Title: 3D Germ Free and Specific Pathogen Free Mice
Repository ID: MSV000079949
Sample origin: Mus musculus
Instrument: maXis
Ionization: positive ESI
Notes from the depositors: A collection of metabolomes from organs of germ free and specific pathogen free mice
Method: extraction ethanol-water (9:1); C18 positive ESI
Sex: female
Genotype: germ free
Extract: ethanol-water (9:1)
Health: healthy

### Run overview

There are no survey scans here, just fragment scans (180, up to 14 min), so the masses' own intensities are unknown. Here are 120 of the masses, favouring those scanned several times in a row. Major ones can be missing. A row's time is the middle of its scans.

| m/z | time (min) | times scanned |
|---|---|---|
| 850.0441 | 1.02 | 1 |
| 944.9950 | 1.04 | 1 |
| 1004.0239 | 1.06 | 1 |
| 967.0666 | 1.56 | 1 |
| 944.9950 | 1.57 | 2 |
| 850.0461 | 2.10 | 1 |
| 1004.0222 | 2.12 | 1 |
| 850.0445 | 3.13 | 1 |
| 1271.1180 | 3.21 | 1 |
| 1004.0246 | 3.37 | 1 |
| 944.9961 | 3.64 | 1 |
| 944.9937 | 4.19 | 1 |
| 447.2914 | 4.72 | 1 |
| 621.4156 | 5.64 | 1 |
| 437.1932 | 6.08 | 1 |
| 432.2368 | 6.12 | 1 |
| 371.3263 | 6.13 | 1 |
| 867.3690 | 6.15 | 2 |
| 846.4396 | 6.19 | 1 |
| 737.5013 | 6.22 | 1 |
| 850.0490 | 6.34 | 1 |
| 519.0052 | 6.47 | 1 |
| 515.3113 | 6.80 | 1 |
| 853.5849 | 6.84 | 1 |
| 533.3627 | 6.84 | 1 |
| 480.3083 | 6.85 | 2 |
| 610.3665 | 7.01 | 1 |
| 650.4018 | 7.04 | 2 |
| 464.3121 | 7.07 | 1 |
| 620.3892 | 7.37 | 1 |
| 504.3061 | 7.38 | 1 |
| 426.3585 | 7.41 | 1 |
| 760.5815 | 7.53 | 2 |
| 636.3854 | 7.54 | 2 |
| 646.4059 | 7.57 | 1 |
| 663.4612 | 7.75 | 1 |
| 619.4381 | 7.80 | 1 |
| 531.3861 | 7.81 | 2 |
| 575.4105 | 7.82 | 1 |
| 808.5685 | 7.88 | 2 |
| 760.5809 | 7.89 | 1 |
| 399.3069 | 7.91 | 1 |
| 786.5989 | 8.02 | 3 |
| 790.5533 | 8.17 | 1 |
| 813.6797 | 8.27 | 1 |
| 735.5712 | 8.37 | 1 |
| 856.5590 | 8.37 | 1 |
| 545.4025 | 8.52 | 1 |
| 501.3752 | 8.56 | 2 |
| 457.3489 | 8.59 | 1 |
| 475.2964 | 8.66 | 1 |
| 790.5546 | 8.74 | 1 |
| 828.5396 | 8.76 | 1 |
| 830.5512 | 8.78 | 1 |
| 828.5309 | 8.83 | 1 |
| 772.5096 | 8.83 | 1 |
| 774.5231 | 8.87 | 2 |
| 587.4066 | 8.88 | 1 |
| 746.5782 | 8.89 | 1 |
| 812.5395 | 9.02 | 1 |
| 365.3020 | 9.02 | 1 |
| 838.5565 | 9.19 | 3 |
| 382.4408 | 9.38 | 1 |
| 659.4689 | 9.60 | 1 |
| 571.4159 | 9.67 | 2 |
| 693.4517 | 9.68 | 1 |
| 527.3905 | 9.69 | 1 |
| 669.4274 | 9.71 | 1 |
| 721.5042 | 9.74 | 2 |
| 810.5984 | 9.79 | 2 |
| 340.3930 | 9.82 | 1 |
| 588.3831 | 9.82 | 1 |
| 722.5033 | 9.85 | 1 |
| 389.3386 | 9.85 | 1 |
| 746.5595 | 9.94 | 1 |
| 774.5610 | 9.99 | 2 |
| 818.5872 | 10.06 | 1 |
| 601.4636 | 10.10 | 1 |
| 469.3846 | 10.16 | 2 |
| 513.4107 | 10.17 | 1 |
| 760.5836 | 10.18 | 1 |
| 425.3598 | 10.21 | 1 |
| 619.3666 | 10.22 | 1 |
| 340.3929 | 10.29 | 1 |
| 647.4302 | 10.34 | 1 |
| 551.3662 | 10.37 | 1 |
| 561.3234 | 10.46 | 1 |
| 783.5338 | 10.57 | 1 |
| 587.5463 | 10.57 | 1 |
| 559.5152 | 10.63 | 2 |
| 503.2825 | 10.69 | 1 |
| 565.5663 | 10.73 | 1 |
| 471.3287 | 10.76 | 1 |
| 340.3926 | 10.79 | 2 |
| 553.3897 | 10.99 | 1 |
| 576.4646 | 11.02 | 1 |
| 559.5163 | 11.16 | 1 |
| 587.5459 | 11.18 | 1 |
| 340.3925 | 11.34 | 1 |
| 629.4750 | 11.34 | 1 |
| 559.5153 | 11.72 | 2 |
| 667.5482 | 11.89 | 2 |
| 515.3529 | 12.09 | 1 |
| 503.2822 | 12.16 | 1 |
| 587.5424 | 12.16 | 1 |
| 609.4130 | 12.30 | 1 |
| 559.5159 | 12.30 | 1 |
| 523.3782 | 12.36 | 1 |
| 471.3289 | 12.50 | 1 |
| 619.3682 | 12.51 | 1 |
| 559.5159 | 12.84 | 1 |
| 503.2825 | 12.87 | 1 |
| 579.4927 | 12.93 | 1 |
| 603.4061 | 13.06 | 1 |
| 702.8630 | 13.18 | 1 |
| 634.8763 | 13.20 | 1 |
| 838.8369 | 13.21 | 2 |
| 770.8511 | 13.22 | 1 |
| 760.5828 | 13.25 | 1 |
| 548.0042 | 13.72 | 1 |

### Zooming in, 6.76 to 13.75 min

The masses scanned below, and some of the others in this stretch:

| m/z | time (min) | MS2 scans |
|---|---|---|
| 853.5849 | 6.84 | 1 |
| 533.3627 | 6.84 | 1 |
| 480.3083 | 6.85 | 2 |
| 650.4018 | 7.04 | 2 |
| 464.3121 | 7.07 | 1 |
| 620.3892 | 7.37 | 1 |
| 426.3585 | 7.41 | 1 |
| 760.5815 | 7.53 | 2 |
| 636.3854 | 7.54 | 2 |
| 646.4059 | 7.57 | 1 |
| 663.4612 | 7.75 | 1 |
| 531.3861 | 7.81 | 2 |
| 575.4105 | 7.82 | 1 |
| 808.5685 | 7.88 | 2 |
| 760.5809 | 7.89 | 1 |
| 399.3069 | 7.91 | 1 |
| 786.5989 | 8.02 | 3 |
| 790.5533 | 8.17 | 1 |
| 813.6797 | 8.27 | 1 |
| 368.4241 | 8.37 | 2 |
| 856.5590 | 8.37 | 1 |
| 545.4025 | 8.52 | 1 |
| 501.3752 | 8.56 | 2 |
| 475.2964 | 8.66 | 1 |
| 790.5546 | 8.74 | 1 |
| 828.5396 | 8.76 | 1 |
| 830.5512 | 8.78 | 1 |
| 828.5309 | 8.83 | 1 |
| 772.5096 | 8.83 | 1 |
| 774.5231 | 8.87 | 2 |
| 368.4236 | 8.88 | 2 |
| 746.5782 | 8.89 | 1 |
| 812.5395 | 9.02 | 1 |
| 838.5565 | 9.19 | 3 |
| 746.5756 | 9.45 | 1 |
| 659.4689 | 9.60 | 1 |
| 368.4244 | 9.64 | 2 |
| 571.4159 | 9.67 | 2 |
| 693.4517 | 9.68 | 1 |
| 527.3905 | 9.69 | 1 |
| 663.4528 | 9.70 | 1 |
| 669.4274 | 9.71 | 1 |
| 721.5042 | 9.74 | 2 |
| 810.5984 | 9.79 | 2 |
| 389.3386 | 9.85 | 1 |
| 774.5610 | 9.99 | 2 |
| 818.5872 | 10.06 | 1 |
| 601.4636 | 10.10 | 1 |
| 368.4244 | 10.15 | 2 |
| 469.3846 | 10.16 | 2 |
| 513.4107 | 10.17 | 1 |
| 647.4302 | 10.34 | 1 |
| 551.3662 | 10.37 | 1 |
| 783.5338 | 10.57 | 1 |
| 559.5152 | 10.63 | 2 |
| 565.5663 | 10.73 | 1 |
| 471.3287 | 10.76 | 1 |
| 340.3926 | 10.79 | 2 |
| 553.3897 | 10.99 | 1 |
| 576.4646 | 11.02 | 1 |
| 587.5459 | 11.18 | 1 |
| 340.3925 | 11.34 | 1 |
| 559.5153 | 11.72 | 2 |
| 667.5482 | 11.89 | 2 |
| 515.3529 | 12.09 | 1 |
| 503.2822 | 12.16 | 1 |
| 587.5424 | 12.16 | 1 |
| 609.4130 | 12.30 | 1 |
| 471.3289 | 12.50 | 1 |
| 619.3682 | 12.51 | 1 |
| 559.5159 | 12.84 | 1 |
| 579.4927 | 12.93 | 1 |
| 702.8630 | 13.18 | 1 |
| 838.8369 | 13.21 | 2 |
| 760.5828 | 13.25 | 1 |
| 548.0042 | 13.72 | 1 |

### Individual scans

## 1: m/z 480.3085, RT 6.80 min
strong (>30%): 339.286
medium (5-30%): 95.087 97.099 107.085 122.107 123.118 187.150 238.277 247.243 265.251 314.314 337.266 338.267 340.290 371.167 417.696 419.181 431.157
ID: Ion formula probably C23H47NO7P+.

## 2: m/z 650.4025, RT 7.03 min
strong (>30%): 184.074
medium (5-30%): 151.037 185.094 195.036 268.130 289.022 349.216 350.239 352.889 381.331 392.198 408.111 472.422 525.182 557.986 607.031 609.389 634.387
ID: Ion formula probably C32H61NO10P+.
Peak formulas, by exact mass: 184.074 = C5H15NO4P+ | 185.094 = C6H18O4P+ | 268.130 = C10H23NO5P+ | 349.216 = C24H29O2+

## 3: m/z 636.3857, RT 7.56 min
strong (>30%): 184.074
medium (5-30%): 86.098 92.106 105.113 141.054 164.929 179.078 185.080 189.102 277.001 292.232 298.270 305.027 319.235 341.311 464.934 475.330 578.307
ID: Ion formula probably C31H59NO10P+. Class: Glycerophospholipids.
Peak formulas, by exact mass: 141.054 = C7H9O3+ | 184.074 = C5H15NO4P+ | 578.307 = C27H49NO10P+ loss of C4H10

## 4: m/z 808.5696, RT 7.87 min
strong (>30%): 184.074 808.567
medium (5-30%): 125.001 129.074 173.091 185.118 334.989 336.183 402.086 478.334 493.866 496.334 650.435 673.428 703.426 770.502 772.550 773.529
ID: Ion C42H83NO11P+, likely [M+H]+ of C42H82NO11P; structure open.
Structure candidates, most likely first: CCCCCCCCCCCCCCCC(=O)OCC(COP(=O)([O-])OCC[N+](C)(C)C)OC(=O)CCCCCCCC1OOC(CCCCCCCC)O1 as [M+H]+, p=0.38 | CCCCCCCCCCCCCCCC(=O)OCC(COP(=O)(O)OCC[N+](C)(C)C)OC(=O)CCCCCCCC1OOOC1CCCCCCCC as [M]+, p=0.04 | not listed, p=0.58
Peak formulas, by exact mass: 184.074 = C5H15NO4P+ | 185.118 = C10H17O3+ | 772.550 = C42H79NO9P+ loss of 2 H2O | 773.529 = C42H78O10P+ loss of H2O + NH3 | 808.567 = C42H83NO11P+ precursor

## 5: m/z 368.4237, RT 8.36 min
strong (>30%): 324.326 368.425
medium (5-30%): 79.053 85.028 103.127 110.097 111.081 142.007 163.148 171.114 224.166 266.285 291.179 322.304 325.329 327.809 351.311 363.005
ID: Ion formula probably C25H54N+. This scan alone may not settle the call.

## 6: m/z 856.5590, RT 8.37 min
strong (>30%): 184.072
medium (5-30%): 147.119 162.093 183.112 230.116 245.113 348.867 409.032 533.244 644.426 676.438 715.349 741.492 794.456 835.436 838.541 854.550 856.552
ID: Ion formula probably C46H81NO11P+. What was isolated is the M+2 isotope of that ion.

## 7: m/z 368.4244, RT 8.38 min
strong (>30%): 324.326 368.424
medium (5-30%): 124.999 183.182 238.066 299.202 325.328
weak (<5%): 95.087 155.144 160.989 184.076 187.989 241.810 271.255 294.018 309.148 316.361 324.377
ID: Ion formula probably C25H54N+. This scan alone may not settle the call.

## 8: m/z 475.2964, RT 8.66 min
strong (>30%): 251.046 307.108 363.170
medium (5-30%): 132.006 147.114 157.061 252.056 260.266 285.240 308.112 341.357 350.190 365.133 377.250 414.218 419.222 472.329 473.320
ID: Ion formula probably C28H44O4P+.

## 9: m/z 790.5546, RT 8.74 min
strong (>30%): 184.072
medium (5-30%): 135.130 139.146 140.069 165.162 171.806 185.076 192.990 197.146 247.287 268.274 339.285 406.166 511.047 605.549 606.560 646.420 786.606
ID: Tentatively the lipid PS 36:1 (C42H80NO10P, [M+H]+). This scan alone may not settle the call.
Peak formulas, by exact mass: 184.072 = C5H15NO4P+ | 192.990 = C5H6O6P+ | 605.549 = C39H73O4+ | 606.560 = C35H77NO4P+

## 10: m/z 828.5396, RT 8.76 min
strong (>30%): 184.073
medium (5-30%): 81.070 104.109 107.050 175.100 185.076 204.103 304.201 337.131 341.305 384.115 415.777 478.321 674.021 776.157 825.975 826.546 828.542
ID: Ion formula probably C44H79NO11P+.
Structure candidates for C44H78NO11P [M+H]+, most likely first: CCCCCC=CCC1C(=CC2OC2CCCC(=O)OC(COC(=O)CCCCCCCCCCCCCCC)COP(=O)([O-])OCC[N+](C)(C)C)C(=O)CC1O, p=0.29 | not listed, p=0.71
Peak formulas, by exact mass: 81.070 = C6H9+ | 107.050 = C7H7O+ | 184.073 = C5H15NO4P+ | 337.131 = C20H19NO4+• | 341.305 = C21H41O3+ | 828.542 = C44H79NO11P+ precursor

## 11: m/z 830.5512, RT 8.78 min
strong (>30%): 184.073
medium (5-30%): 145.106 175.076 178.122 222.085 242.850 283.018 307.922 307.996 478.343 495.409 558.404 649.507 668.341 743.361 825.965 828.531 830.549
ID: Ion formula probably C44H81NO11P+.
Peak formulas, by exact mass: 175.076 = C11H11O2+ | 178.122 = C11H16NO+ | 184.073 = C5H15NO4P+ | 307.996 = C12H7NO7P+ | 478.343 = C28H49NO3P+ | 830.549 = C44H81NO11P+ precursor

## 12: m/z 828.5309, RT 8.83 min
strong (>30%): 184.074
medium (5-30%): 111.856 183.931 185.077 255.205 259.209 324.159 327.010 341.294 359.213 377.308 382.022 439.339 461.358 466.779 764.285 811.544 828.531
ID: Ion formula probably C42H80NNaO11P+. Another ion of the same compound would help confirm this.
Peak formulas, by exact mass: 461.358 = C27H50NaO4+ | 828.531 = C42H80NNaO11P+ precursor

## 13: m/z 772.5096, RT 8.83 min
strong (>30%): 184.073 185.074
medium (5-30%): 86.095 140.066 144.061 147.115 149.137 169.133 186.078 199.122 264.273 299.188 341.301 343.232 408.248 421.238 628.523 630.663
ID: Ion formula probably C41H75NO10P+.

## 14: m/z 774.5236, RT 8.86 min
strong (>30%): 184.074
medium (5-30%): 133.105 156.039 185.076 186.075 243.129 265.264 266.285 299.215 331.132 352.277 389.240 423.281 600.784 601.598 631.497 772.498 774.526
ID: Tentatively the lipid PS 35:2 (C41H76NO10P, [M+H]+). This scan alone may not settle the call.
Peak formulas, by exact mass: 184.074 = C5H15NO4P+ | 186.075 = C8H12NO4+ | 266.285 = C18H36N+ | 774.526 = C41H77NO10P+ precursor

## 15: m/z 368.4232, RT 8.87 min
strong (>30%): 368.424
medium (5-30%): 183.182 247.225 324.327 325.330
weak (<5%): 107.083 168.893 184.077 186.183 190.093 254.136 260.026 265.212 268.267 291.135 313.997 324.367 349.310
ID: Ion formula probably C25H54N+. This scan alone may not settle the call.

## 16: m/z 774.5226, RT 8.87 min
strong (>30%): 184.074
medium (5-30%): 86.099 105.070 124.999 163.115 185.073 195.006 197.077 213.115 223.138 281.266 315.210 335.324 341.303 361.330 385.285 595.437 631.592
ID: Tentatively the lipid PS 35:2 (C41H76NO10P, [M+H]+). This scan alone may not settle the call.
Peak formulas, by exact mass: 105.070 = C8H9+ | 124.999 = C2H6O4P+ | 184.074 = C5H15NO4P+ | 195.006 = C5H8O6P+ | 213.115 = C14H15NO+• | 341.303 = C21H41O3+ | 361.330 = C21H45O4+ | 385.285 = C22H42O3P+

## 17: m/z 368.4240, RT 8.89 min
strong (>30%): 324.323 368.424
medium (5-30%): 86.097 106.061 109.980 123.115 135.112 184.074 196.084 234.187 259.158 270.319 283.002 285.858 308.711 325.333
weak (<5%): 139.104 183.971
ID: Ion formula probably C25H54N+. This scan alone may not settle the call.

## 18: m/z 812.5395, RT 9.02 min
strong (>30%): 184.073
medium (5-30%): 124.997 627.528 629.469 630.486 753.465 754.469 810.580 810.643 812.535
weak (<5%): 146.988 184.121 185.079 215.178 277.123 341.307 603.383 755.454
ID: Probably PS 38:4, C44H78NO10P, as [M+H]+.
Peak formulas, by exact mass: 184.073 = C5H15NO4P+ | 277.123 = C19H17O2+ | 341.307 = C21H41O3+ | 629.469 = C39H66O4P+ | 753.465 = C41H70O10P+ loss of C3H9N | 754.469 = C40H69NO10P+ loss of C4H10 | 812.535 = C44H79NO10P+ precursor

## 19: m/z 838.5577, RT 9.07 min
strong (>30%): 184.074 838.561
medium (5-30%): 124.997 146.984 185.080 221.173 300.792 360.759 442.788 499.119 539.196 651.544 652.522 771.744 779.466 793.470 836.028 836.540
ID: Probably PC 38:6;O2, C46H80NO10P, as [M+H]+.

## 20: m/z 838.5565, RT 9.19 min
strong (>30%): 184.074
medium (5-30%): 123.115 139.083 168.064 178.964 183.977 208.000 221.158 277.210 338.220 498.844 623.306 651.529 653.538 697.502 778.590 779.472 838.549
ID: Ion formula probably C46H81NO10P+. This scan alone may not settle the call.
Peak formulas, by exact mass: 168.064 = C8H10NO3+ | 184.074 = C5H15NO4P+ | 208.000 = C5H7NO6P+

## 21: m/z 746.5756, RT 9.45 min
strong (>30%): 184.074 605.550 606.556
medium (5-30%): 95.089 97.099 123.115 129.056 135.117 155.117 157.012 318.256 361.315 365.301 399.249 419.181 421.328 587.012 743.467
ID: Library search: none. No formula scored well. By mass alone: 135.117 C10H15+.

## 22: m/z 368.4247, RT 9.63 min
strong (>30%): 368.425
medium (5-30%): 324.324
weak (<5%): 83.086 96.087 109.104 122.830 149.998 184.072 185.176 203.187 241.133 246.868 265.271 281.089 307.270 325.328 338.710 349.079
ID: Ion formula probably C25H54N+.

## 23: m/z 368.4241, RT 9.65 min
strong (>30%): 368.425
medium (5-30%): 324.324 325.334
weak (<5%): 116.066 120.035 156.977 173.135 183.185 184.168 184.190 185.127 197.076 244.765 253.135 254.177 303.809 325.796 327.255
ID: Ion formula probably C25H54N+. This scan alone may not settle the call.

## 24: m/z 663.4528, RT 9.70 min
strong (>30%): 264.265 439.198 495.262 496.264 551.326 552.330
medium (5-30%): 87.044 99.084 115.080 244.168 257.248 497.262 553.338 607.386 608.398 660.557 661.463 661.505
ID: Ion formula C42H64O4P+; adduct and structure open. Much of the strong signal is not assigned to this ion.

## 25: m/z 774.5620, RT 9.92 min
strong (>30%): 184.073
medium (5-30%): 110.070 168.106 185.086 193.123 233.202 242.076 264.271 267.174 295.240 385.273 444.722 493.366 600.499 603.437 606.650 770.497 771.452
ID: Probably PC 34:2;O, C42H80NO9P, as [M+H]+.
Peak formulas, by exact mass: 184.073 = C5H15NO4P+ | 193.123 = C12H17O2+ | 267.174 = C19H23O+ | 295.240 = C15H36O3P+ | 493.366 = C26H54O6P+ | 603.437 = C33H64O7P+

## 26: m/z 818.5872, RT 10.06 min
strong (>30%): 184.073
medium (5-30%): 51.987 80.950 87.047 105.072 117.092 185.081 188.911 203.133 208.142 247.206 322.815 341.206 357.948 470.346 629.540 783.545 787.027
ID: Tentatively the lipid PC 36:2;O2 (C44H84NO10P, [M+H]+).

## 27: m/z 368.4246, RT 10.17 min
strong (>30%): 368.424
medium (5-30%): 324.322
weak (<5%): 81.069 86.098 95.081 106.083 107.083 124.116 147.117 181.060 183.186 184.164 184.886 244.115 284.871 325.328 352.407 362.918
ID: Ion formula probably C25H54N+.

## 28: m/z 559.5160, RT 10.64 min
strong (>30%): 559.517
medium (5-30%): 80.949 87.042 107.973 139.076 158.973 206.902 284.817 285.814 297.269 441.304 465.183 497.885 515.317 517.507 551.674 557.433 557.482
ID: Ion formula probably C34H68N2NaO2+. Another ion of the same compound would help confirm this.

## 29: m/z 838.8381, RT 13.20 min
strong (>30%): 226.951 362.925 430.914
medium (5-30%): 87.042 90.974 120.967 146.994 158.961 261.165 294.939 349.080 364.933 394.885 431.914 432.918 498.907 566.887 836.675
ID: Likely salt cluster ion. This scan alone may not settle the call.

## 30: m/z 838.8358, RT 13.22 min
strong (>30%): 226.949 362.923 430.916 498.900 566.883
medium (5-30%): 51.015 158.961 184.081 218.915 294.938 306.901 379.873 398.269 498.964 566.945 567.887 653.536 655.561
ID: Likely salt cluster ion. This scan alone may not settle the call.

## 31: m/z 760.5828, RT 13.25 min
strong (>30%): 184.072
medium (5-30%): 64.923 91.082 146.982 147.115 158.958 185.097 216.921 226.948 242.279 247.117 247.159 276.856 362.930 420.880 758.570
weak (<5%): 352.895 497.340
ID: Probably PC 34:1, C42H82NO8P, as [M+H]+.
Peak formulas, by exact mass: 184.072 = C5H15NO4P+

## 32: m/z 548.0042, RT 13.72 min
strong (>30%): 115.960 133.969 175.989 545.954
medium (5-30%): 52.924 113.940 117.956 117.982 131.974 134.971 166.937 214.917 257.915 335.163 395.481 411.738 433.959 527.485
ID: Likely inorganic or metal-containing ion.

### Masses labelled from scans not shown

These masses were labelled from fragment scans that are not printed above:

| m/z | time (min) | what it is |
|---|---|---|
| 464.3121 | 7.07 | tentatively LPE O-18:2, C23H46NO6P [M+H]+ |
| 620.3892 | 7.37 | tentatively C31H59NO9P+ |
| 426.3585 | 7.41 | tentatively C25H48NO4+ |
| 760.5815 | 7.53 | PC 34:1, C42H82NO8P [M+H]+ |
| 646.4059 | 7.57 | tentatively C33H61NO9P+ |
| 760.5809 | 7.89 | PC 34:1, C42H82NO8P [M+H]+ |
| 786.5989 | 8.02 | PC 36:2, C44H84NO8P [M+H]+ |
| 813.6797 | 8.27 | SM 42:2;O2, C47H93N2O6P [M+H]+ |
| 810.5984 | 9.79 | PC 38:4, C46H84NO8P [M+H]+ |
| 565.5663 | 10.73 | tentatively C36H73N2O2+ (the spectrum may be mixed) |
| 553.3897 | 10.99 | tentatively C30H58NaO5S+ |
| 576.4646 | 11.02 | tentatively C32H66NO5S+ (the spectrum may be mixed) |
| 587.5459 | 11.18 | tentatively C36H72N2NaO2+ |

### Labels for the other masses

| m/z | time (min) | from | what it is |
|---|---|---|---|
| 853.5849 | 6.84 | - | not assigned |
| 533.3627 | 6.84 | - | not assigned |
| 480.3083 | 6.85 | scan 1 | tentatively C23H47NO7P+ |
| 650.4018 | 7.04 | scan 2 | tentatively C32H61NO10P+ |
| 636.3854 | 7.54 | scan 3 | tentatively C31H59NO10P+ |
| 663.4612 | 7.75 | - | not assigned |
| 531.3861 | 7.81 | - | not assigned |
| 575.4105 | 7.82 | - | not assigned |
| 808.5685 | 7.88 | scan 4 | probably C42H82NO11P [M+H]+ |
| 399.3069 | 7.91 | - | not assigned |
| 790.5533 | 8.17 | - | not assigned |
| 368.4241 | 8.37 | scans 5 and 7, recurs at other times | tentatively C25H54N+ (perhaps background, or a peak's tail) |
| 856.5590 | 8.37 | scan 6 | perhaps an isotope peak of C46H81NO11P+ |
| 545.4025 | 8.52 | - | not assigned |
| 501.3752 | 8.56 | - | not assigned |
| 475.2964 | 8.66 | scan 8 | tentatively C28H44O4P+ |
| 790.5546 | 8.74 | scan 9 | tentatively PS 36:1, C42H80NO10P [M+H]+ |
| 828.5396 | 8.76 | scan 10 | tentatively C44H79NO11P+ |
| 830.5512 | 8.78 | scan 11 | tentatively C44H81NO11P+ |
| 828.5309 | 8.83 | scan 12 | tentatively C42H80NNaO11P+ |
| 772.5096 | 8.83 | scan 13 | tentatively C41H75NO10P+ |
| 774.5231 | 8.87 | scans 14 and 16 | tentatively PS 35:2, C41H76NO10P [M+H]+ |
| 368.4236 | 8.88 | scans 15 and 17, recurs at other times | tentatively C25H54N+ (perhaps background, or a peak's tail) |
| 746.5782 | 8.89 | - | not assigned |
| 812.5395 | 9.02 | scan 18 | likely PS 38:4, C44H78NO10P [M+H]+ |
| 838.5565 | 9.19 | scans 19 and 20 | likely PC 38:6;O2, C46H80NO10P [M+H]+ |
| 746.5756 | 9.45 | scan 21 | not assigned |
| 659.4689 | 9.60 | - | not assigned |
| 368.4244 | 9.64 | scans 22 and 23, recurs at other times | tentatively C25H54N+ (perhaps background, or a peak's tail) |
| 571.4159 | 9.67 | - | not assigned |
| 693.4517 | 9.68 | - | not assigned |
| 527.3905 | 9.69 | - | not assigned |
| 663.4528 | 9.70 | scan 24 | probably C42H64O4P+ (the spectrum may be mixed) |
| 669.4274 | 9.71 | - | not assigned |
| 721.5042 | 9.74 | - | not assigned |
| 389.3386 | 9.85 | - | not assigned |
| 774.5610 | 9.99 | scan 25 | likely PC 34:2;O, C42H80NO9P [M+H]+ |
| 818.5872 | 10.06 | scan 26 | tentatively PC 36:2;O2, C44H84NO10P [M+H]+ |
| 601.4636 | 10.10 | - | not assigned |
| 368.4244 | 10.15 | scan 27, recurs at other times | tentatively C25H54N+ (perhaps background, or a peak's tail) |
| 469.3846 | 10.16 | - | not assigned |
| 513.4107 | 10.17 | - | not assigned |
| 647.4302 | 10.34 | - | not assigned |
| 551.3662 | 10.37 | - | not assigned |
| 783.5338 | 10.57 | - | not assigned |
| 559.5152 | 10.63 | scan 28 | tentatively C34H68N2NaO2+ |
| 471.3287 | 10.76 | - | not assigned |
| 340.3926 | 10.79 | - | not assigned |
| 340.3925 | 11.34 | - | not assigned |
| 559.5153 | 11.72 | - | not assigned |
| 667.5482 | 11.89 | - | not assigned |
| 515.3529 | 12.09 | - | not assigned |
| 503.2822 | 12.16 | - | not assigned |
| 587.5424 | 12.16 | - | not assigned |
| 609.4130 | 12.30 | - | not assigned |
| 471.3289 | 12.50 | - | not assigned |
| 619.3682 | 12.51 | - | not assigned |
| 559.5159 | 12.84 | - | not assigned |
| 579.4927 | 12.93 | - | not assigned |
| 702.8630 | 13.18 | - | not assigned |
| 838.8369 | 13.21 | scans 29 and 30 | probably a salt cluster ion |
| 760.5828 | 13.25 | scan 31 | likely PC 34:1, C42H82NO8P [M+H]+ |
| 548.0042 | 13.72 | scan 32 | probably an inorganic or metal-containing ion |